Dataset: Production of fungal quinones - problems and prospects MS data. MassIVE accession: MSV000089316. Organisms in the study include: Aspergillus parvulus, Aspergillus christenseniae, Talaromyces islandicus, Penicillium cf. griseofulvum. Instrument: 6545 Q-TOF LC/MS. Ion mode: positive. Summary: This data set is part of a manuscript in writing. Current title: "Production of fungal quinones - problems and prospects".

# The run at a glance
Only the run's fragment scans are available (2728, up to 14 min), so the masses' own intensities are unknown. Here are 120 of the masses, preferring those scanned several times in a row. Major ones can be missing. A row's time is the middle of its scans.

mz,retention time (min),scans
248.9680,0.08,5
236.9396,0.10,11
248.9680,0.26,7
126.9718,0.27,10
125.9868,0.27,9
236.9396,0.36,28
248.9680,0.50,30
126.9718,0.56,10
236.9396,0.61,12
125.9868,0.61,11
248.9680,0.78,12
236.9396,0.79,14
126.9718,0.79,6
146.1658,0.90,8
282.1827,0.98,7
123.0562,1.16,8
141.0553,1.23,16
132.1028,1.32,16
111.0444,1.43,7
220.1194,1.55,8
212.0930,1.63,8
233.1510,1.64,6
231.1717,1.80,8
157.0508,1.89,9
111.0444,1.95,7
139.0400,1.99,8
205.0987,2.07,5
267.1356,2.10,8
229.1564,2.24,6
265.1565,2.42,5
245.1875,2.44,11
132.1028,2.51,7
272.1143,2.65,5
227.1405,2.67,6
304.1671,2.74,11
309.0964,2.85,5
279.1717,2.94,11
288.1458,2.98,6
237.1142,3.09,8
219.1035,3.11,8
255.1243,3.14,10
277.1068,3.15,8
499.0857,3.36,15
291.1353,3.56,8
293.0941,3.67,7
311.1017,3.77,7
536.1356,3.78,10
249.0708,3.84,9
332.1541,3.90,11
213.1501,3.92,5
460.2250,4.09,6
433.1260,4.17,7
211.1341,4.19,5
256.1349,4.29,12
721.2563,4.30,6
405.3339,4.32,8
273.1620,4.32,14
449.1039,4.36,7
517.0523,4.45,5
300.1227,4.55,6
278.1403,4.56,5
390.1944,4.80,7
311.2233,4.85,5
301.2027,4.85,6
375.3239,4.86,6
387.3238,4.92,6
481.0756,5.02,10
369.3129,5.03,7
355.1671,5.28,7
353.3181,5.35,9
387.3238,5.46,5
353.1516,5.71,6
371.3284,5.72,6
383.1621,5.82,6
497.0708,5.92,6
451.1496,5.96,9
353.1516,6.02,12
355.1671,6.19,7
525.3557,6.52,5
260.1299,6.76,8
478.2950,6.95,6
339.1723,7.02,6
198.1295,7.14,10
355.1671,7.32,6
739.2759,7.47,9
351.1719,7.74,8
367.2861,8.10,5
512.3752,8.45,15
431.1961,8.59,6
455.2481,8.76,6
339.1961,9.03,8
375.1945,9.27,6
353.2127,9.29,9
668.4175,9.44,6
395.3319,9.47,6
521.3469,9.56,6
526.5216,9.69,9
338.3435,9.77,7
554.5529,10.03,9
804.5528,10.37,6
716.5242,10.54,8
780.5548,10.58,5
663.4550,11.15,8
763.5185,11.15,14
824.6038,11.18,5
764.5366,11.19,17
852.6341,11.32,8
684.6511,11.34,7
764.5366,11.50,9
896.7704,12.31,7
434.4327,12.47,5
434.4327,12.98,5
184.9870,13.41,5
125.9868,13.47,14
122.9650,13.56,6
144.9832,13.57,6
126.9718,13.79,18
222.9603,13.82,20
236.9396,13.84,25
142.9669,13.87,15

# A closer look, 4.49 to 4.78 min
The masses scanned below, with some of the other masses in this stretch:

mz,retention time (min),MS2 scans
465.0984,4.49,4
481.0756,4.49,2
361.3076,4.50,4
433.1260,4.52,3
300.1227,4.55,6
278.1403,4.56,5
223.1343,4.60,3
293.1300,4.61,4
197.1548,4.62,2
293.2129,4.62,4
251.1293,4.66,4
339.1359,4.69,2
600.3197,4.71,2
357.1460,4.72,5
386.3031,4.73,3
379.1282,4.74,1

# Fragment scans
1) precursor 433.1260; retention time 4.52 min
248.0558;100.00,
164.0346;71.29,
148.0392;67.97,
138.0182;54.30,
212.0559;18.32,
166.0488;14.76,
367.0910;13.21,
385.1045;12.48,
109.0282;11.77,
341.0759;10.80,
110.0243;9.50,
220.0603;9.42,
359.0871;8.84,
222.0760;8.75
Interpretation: C20H21N2O9+; most likely C20H20N2O9 as [M+H]+. No structure assigned. (p = 0.93).
Peaks:
109.0282 C6H5O2+
110.0243 C5H4NO2+
138.0182 C6H4NO3+
148.0392 C8H6NO2+
164.0346 C8H6NO3+
166.0488 C8H8NO3+
212.0559 C9H10NO5+
220.0603 C11H10NO4+
222.0760 C11H12NO4+
248.0558 C12H10NO5+ (loss of C8H11NO4)
341.0759 C17H13N2O6+ (loss of C3H8O3)
359.0871 C17H15N2O7+ (loss of C3H6O2)
367.0910 C19H15N2O6+
Chance of each structure for C20H20N2O9 [M+H]+:
COc1ccc2cc(OC(=O)C3=NOC4C(O)C=CC(O)C4(O)C3)c(=O)[nH]c2c1OC 28%
Trichodermamide A, COc1ccc2cc(NC(=O)C3=NOC4C(O)C=CC(O)C4(O)C3)c(=O)oc2c1OC 12%
Trichodermamide D, COc1ccc2cc(NC(=O)C3=NOC4C(O)C(O)C=CC4(O)C3)c(=O)oc2c1OC 9%
something else 51%

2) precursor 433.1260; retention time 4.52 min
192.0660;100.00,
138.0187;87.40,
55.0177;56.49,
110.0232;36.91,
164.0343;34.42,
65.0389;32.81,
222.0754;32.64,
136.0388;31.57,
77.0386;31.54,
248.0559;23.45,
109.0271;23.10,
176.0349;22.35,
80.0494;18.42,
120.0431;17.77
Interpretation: C20H21N2O9+; most likely C20H20N2O9 as [M+H]+. No structure assigned. This scan alone may not settle the call. (p = 0.89).
Peaks:
55.0177 C3H3O+
65.0389 C5H5+
77.0386 C6H5+
80.0494 C5H6N+
110.0232 C5H4NO2+
120.0431 C7H6NO+
136.0388 C7H6NO2+
138.0187 C6H4NO3+
164.0343 C8H6NO3+
192.0660 C10H10NO3+
222.0754 C11H12NO4+
248.0559 C12H10NO5+ (loss of C8H11NO4)
Chance of each structure for C20H20N2O9 [M+H]+:
COc1ccc2cc(OC(=O)C3=NOC4C(O)C=CC(O)C4(O)C3)c(=O)[nH]c2c1OC 22%
Trichodermamide A, COc1ccc2cc(NC(=O)C3=NOC4C(O)C=CC(O)C4(O)C3)c(=O)oc2c1OC 10%
Trichodermamide D, COc1ccc2cc(NC(=O)C3=NOC4C(O)C(O)C=CC4(O)C3)c(=O)oc2c1OC 8%
something else 60%

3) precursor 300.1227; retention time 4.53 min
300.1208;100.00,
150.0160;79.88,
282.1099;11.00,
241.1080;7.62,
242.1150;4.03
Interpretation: C15H19NNaO4+; most likely C15H19NO4 as [M+Na]+. No structure assigned. (p = 0.97).
Peaks:
150.0160 C5H5NNaO3+ (loss of C10H14O)
242.1150 C13H17NNaO2+ (loss of C2H2O2)
282.1099 C15H17NNaO3+ (loss of H2O)
300.1208 C15H19NNaO4+ precursor

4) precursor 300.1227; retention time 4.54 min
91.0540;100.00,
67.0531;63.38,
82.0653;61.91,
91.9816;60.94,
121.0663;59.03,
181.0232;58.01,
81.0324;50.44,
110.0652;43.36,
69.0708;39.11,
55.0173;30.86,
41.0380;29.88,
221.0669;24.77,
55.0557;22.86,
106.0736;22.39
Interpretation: C15H19NNaO4+; most likely C15H19NO4 as [M+Na]+. No structure assigned. This scan alone may not settle the call. (p = 0.91).
Peaks:
41.0380 C3H5+
55.0173 C3H3O+
67.0531 C5H7+
81.0324 C5H5O+
82.0653 C5H8N+
91.0540 C7H7+
221.0669 C11H11NO4+•

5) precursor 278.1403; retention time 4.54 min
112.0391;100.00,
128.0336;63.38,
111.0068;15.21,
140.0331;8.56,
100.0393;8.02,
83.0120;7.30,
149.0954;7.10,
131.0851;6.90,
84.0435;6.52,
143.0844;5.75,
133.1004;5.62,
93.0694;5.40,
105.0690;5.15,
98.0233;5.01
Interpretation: Elutes with scan 3, and together they fit one molecule, C15H19NO4, as [M+Na]+ there and [M+H]+ here. That would make the ion C15H20NO4+.
Peaks:
83.0120 C4H3O2+ (loss of C11H17NO2)
84.0435 C4H6NO+ (loss of C11H14O3)
93.0694 C7H9+ (loss of C8H11NO4)
98.0233 C4H4NO2+ (loss of C11H16O2)
100.0393 C4H6NO2+ (loss of C11H14O2)
105.0690 C8H9+ (loss of C7H11NO4)
111.0068 C5H3O3+ (loss of C10H17NO)
112.0391 C5H6NO2+ (loss of C10H14O2)
128.0336 C5H6NO3+ (loss of C10H14O)
131.0851 C10H11+ (loss of C5H9NO4)
133.1004 C10H13+ (loss of C5H7NO4)
140.0331 C6H6NO3+ (loss of C9H14O)
143.0844 C11H11+ (loss of C4H9NO4)
149.0954 C10H13O+ (loss of C5H7NO3)

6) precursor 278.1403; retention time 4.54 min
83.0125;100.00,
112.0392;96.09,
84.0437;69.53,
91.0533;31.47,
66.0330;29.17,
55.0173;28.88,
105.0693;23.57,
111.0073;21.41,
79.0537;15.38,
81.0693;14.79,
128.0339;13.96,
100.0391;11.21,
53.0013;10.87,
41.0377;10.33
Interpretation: Appears at about the same time as scan 3, and together they fit one molecule, C15H19NO4, as [M+Na]+ there and [M+H]+ here. That would make the ion C15H20NO4+.
Peaks:
41.0377 C3H5+
53.0013 C3HO+
55.0173 C3H3O+
66.0330 C4H4N+
79.0537 C6H7+ (loss of C9H13NO4)
81.0693 C6H9+ (loss of C9H11NO4)
83.0125 C4H3O2+ (loss of C11H17NO2)
84.0437 C4H6NO+ (loss of C11H14O3)
91.0533 C7H7+ (loss of C8H13NO4)
100.0391 C4H6NO2+ (loss of C11H14O2)
105.0693 C8H9+ (loss of C7H11NO4)
111.0073 C5H3O3+ (loss of C10H17NO)
112.0392 C5H6NO2+ (loss of C10H14O2)
128.0339 C5H6NO3+ (loss of C10H14O)
Chance of each structure for C15H19NO4 [M+H]+:
Pinthunamide, CC(=CC(=O)CC12C(=O)OC3(C)CCC1CC32)C(N)=O 35%
Inactone, CC1C=C(C(=O)CC2CC(=O)N=C(O)C2)C(=O)C(C)C1 10%
something else 55%

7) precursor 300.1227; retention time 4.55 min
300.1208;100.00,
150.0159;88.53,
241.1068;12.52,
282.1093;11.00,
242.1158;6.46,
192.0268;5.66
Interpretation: C15H19NNaO4+; most likely C15H19NO4 as [M+Na]+. No structure assigned. (p = 0.97).
Peaks:
150.0159 C5H5NNaO3+ (loss of C10H14O)
192.0268 C7H7NNaO4+ (loss of C8H12)
241.1068 C13H16NNaO2+•
282.1093 C15H17NNaO3+ (loss of H2O)
300.1208 C15H19NNaO4+ precursor

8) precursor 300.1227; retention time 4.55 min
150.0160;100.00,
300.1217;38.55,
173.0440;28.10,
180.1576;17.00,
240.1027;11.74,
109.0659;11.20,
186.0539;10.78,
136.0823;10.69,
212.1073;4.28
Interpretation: C15H19NNaO4+; most likely C15H19NO4 as [M+Na]+. No structure assigned. This ion alone may not settle the call. (p = 0.88).
Peaks:
150.0160 C5H5NNaO3+ (loss of C10H14O)
173.0440 C8H8NNaO2+•
186.0539 C11H8NO2+
212.1073 C14H14NO+
300.1217 C15H19NNaO4+ precursor

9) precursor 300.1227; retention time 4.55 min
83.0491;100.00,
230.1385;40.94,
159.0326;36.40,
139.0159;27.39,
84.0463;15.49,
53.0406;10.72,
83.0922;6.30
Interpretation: C15H19NNaO4+; most likely C15H19NO4 as [M+Na]+. No structure assigned. This scan alone may not settle the call. (p = 0.91).
Peaks:
83.0491 C5H7O+

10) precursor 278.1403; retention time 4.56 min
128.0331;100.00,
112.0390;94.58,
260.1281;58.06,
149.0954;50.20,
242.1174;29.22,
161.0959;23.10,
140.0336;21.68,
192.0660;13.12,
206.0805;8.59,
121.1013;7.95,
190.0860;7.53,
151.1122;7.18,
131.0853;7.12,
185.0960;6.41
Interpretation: Appears at about the same time as scan 3, and together they fit one molecule, C15H19NO4, as [M+Na]+ there and [M+H]+ here. So this ion is probably C15H20NO4+.
Peaks:
112.0390 C5H6NO2+ (loss of C10H14O2)
121.1013 C9H13+ (loss of C6H7NO4)
128.0331 C5H6NO3+ (loss of C10H14O)
131.0853 C10H11+ (loss of C5H9NO4)
140.0336 C6H6NO3+ (loss of C9H14O)
149.0954 C10H13O+ (loss of C5H7NO3)
151.1122 C10H15O+ (loss of C5H5NO3)
161.0959 C11H13O+ (loss of C4H7NO3)
185.0960 C13H13O+ (loss of C2H7NO3)
190.0860 C11H12NO2+ (loss of C4H8O2)
192.0660 C10H10NO3+ (loss of C5H10O)
206.0805 C11H12NO3+ (loss of C4H8O)
242.1174 C15H16NO2+ (loss of 2 H2O)
260.1281 C15H18NO3+ (loss of H2O)

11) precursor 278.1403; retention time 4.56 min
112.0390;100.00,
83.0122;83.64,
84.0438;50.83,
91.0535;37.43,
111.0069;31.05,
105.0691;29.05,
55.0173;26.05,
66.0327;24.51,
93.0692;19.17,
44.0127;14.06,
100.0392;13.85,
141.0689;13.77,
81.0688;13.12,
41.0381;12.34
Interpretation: Elutes with scan 3, and the two masses fit one molecule, C15H19NO4, as [M+Na]+ there and [M+H]+ here. That would make the ion C15H20NO4+.
Peaks:
41.0381 C3H5+
44.0127 CH2NO+
55.0173 C3H3O+
66.0327 C4H4N+
81.0688 C6H9+ (loss of C9H11NO4)
83.0122 C4H3O2+ (loss of C11H17NO2)
84.0438 C4H6NO+ (loss of C11H14O3)
91.0535 C7H7+ (loss of C8H13NO4)
93.0692 C7H9+ (loss of C8H11NO4)
100.0392 C4H6NO2+ (loss of C11H14O2)
105.0691 C8H9+ (loss of C7H11NO4)
111.0069 C5H3O3+ (loss of C10H17NO)
112.0390 C5H6NO2+ (loss of C10H14O2)
141.0689 C11H9+ (loss of C4H11NO4)
Chance of each structure for C15H19NO4 [M+H]+:
Pinthunamide, CC(=CC(=O)CC12C(=O)OC3(C)CCC1CC32)C(N)=O 35%
Inactone, CC1C=C(C(=O)CC2CC(=O)N=C(O)C2)C(=O)C(C)C1 10%
something else 55%

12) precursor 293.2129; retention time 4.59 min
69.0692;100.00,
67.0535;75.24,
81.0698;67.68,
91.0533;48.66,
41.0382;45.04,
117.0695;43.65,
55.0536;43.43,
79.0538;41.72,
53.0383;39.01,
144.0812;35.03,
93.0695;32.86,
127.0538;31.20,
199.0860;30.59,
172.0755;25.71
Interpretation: The ion is C18H29O3+. (p = 0.99).
Peaks:
41.0382 C3H5+
53.0383 C4H5+
55.0536 C4H7+
67.0535 C5H7+
69.0692 C5H9+
79.0538 C6H7+
81.0698 C6H9+
91.0533 C7H7+
93.0695 C7H9+
117.0695 C9H9+ (loss of C9H20O3)
127.0538 C10H7+

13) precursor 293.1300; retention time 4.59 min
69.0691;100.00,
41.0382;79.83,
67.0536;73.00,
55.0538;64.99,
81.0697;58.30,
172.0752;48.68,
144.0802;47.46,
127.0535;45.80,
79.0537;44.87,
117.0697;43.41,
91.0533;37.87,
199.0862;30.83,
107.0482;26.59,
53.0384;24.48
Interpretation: Best ion formula, uncertain: C18H17N2O2+. (p = 0.51).
Peaks:
41.0382 C3H5+
53.0384 C4H5+
55.0538 C4H7+
67.0536 C5H7+
69.0691 C5H9+
79.0537 C6H7+
81.0697 C6H9+
91.0533 C7H7+
107.0482 C7H7O+ (loss of C11H10N2O)
117.0697 C9H9+ (loss of C9H8N2O2)
127.0535 C10H7+ (loss of C8H10N2O2)
144.0802 C10H10N+ (loss of C8H7NO2)
172.0752 C11H10NO+ (loss of C7H7NO)
199.0862 C12H11N2O+ (loss of C6H6O)
Chance of each structure for C18H16N2O2 [M+H]+:
4-({5-[(4-hydroxyphenyl)methyl]pyrazin-2-yl}methyl)phenol, Oc1ccc(Cc2cnc(Cc3ccc(O)cc3)cn2)cc1 40%
something else 60%

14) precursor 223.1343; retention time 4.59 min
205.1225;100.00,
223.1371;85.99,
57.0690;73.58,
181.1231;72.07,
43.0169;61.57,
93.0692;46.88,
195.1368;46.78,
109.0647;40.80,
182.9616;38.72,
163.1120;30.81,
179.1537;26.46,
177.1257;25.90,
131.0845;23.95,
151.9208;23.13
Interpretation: Precursor loses H2O to 205.1225, CO to 195.1368, C2H2O to 181.1231, C2H4O2 to 163.1120. By mass alone: 163.1120 C11H15O+, 109.0647 C7H9O+, 57.0690 C4H9+. No formula scored well. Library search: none.

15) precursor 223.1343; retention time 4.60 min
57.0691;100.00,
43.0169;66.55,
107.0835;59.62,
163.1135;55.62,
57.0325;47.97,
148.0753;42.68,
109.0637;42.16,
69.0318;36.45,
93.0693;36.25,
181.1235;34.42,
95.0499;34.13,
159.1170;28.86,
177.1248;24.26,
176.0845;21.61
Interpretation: The ion is C13H19O3+. (p = 0.98).
Peaks:
43.0169 C2H3O+ (loss of C11H16O2)
57.0325 C3H5O+ (loss of C10H14O2)
57.0691 C4H9+ (loss of C9H10O3)
93.0693 C7H9+ (loss of C6H10O3)
109.0637 C7H9O+ (loss of C6H10O2)
159.1170 C12H15+ (loss of CH2O2 + H2O)

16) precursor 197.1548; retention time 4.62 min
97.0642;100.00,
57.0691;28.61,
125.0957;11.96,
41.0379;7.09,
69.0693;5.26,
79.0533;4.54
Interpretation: The ion is C12H21O2+. (p = 0.98).
Peaks:
41.0379 C3H5+ (loss of C9H16O2)
57.0691 C4H9+ (loss of C8H12O2)
69.0693 C5H9+ (loss of C7H12O2)
79.0533 C6H7+ (loss of C6H14O2)
97.0642 C6H9O+ (loss of C6H12O)
125.0957 C8H13O+ (loss of C4H8O)

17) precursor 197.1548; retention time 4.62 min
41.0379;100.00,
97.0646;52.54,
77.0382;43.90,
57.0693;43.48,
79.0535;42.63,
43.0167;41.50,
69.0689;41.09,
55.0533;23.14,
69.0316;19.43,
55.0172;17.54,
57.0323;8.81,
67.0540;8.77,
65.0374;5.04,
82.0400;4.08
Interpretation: The ion is C12H21O2+. (p = 0.99).
Peaks:
41.0379 C3H5+ (loss of C9H16O2)
43.0167 C2H3O+ (loss of C10H18O)
55.0172 C3H3O+ (loss of C9H18O)
55.0533 C4H7+ (loss of C8H14O2)
57.0693 C4H9+ (loss of C8H12O2)
65.0374 C5H5+ (loss of C7H16O2)
67.0540 C5H7+ (loss of C7H14O2)
69.0689 C5H9+ (loss of C7H12O2)
77.0382 C6H5+
79.0535 C6H7+ (loss of C6H14O2)
97.0646 C6H9O+ (loss of C6H12O)

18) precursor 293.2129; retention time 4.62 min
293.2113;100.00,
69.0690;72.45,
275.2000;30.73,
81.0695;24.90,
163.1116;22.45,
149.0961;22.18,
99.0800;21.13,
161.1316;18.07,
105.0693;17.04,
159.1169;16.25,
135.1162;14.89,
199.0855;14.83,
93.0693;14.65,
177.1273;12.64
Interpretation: The ion is C18H29O3+. (p = 1.00).
Peaks:
69.0690 C5H9+
81.0695 C6H9+
93.0693 C7H9+
99.0800 C6H11O+ (loss of C12H18O2)
105.0693 C8H9+ (loss of C10H20O3)
135.1162 C10H15+ (loss of C8H14O3)
149.0961 C10H13O+ (loss of C8H16O2)
159.1169 C12H15+ (loss of C6H14O3)
161.1316 C12H17+ (loss of C6H12O3)
163.1116 C11H15O+ (loss of C7H14O2)
177.1273 C12H17O+ (loss of C6H12O2)
275.2000 C18H27O2+ (loss of H2O)
293.2113 C18H29O3+ precursor

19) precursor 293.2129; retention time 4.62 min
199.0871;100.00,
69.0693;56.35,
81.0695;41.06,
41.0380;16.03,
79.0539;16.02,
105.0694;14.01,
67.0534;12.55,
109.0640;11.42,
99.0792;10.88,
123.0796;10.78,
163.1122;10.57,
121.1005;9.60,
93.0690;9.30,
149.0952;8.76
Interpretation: C18H29O3+; most likely C18H28O3 as [M+H]+. No structure assigned. (p = 0.88).
Peaks:
41.0380 C3H5+
67.0534 C5H7+
69.0693 C5H9+
79.0539 C6H7+
81.0695 C6H9+
93.0690 C7H9+
99.0792 C6H11O+ (loss of C12H18O2)
105.0694 C8H9+ (loss of C10H20O3)
109.0640 C7H9O+ (loss of C11H20O2)
121.1005 C9H13+ (loss of C9H16O3)
123.0796 C8H11O+ (loss of C10H18O2)
149.0952 C10H13O+ (loss of C8H16O2)
163.1122 C11H15O+ (loss of C7H14O2)

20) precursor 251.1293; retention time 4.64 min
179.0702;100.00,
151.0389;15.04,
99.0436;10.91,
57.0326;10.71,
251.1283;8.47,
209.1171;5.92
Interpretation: C14H19O4+; most likely C14H18O4 as [M+H]+. No structure assigned. (p = 0.83).
Peaks:
57.0326 C3H5O+ (loss of C11H14O3)
99.0436 C5H7O2+ (loss of C9H12O2)
151.0389 C8H7O3+ (loss of C6H12O)
179.0702 C10H11O3+ (loss of C4H8O)
209.1171 C12H17O3+ (loss of C2H2O)
251.1283 C14H19O4+ precursor

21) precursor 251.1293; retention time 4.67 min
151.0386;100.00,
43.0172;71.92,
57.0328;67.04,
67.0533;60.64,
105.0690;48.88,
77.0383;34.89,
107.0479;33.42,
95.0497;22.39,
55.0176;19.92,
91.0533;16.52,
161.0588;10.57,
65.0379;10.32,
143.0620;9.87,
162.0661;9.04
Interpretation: C14H19O4+; most likely C14H18O4 as [M+H]+. No structure assigned. (p = 0.99).
Peaks:
43.0172 C2H3O+
55.0176 C3H3O+ (loss of C11H16O3)
57.0328 C3H5O+ (loss of C11H14O3)
65.0379 C5H5+ (loss of C9H14O4)
67.0533 C5H7+ (loss of C9H12O4)
77.0383 C6H5+ (loss of C8H14O4)
91.0533 C7H7+ (loss of C7H12O4)
95.0497 C6H7O+ (loss of C8H12O3)
105.0690 C8H9+ (loss of C6H10O4)
107.0479 C7H7O+ (loss of C7H12O3)
151.0386 C8H7O3+ (loss of C6H12O)
161.0588 C10H9O2+ (loss of C4H10O2)

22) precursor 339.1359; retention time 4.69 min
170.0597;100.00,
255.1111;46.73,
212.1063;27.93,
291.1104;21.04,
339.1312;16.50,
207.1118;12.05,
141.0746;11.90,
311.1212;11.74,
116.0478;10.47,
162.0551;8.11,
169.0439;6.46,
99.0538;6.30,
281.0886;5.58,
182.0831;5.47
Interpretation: The ion is C19H19N2O4+. (p = 0.99).
Peaks:
162.0551 C9H8NO2+ (loss of C10H11NO2)
170.0597 C11H8NO+ (loss of C8H11NO3)
207.1118 C11H15N2O2+ (loss of C8H4O2)
212.1063 C14H14NO+ (loss of C5H5NO3)
255.1111 C15H15N2O2+ (loss of C4H4O2)
291.1104 C18H15N2O2+ (loss of CH4O2)
339.1312 C19H19N2O4+ precursor

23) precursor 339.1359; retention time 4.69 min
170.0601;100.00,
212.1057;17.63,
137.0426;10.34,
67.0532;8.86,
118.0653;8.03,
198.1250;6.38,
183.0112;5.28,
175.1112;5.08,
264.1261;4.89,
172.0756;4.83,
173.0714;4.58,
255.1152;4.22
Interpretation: C19H19N2O4+; most likely C19H18N2O4 as [M+H]+. No structure assigned. (p = 0.87).
Peaks:
67.0532 C5H7+
118.0653 C8H8N+
170.0601 C11H8NO+ (loss of C8H11NO3)
172.0756 C11H10NO+ (loss of C8H9NO3)
173.0714 C10H9N2O+ (loss of C9H10O3)
175.1112 C12H15O+ (loss of C7H4N2O3)
212.1057 C14H14NO+ (loss of C5H5NO3)

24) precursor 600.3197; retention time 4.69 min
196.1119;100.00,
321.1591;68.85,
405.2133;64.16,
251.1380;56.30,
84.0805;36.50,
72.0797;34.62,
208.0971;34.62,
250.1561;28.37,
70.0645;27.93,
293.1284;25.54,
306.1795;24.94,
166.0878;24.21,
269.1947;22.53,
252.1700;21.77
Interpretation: By mass alone: 84.0805 C5H10N+, 72.0797 C4H10N+, 70.0645 C4H8N+. Often a marker: 84.0805 (lysine or pipecolate immonium), 70.0645 (proline immonium); isomers are possible. No formula scored well. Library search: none.

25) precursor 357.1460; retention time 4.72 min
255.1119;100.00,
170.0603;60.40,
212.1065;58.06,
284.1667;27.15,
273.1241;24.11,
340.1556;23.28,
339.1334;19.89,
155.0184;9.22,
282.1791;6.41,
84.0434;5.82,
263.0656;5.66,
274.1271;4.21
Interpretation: Best ion formula, uncertain: C19H21N2O5+. (p = 0.66).
Peaks:
84.0434 C4H6NO+
170.0603 C11H8NO+ (loss of C8H13NO4)
212.1065 C14H14NO+ (loss of C5H7NO4)
255.1119 C15H15N2O2+ (loss of C4H6O3)
263.0656 C12H11N2O5+ (loss of C7H10)
273.1241 C15H17N2O3+ (loss of C4H4O2)
339.1334 C19H19N2O4+ (loss of H2O)
Chance of each structure for C19H20N2O5 [M+H]+:
CC(=O)CC(=O)N1C(=O)C2C(Cc3cccc4c3C2(O)C(=O)N4)C1(C)C (in silico) 15%
something else 85%

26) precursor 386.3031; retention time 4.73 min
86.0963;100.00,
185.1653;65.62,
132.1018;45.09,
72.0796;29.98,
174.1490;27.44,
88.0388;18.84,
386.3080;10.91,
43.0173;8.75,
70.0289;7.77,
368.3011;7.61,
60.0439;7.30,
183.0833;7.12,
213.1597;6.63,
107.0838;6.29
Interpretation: C20H40N3O4+; most likely C20H39N3O4 as [M+H]+. No structure assigned. (p = 0.93).
Peaks:
43.0173 C2H3O+
60.0439 C2H6NO+
70.0289 C3H4NO+
72.0796 C4H10N+
86.0963 C5H12N+
88.0388 C3H6NO2+
132.1018 C6H14NO2+
174.1490 C9H20NO2+
185.1653 C10H21N2O+
213.1597 C11H21N2O2+ (loss of C9H19NO2)

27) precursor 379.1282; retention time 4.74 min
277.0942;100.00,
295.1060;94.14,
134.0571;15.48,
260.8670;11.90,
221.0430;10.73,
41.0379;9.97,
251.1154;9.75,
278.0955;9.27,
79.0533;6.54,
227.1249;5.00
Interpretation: C19H20N2NaO5+; most likely C19H20N2O5 as [M+Na]+. No structure assigned. This ion alone may not settle the call. (p = 0.74).
Peaks:
41.0379 C3H5+
79.0533 C6H7+
134.0571 C6H9NNaO+
221.0430 C11H9O5+ (loss of C8H11N2Na)
251.1154 C14H16N2NaO+ (loss of C5H4O4)
277.0942 C15H14N2NaO2+ (loss of C4H6O3)

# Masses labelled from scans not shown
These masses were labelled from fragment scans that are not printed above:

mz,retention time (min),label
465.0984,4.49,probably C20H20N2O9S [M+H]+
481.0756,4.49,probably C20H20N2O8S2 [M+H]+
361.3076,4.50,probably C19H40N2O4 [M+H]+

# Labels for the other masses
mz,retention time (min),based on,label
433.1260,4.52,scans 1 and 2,probably C20H20N2O9 [M+H]+
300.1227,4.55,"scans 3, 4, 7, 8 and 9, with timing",probably [M+Na]+ of the molecule that gives 278.1403 (C15H19NO4)
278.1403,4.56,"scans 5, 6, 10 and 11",probably C15H19NO4 [M+H]+
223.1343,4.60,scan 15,C13H19O3+
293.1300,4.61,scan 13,tentatively C18H17N2O2+
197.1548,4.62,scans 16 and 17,C12H21O2+
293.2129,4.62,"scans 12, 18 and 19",probably C18H28O3 [M+H]+
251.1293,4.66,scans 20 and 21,probably C14H18O4 [M+H]+
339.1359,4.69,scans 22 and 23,probably C19H18N2O4 [M+H]+
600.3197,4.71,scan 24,unlabelled
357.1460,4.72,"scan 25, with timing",probably [M+H]+ of the molecule that gives 379.1282 (C19H20N2O5)
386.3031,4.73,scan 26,probably C20H39N3O4 [M+H]+
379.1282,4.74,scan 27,probably C19H20N2O5 [M+Na]+

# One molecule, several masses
- At 4.56 min, 2 masses probably come from one molecule, C15H19NO4: 278.1403 [M+H]+ and 300.1227 [M+Na]+.
- At 4.74 min, 2 masses probably come from one molecule, C19H20N2O5: 379.1282 [M+Na]+ and 357.1460 [M+H]+.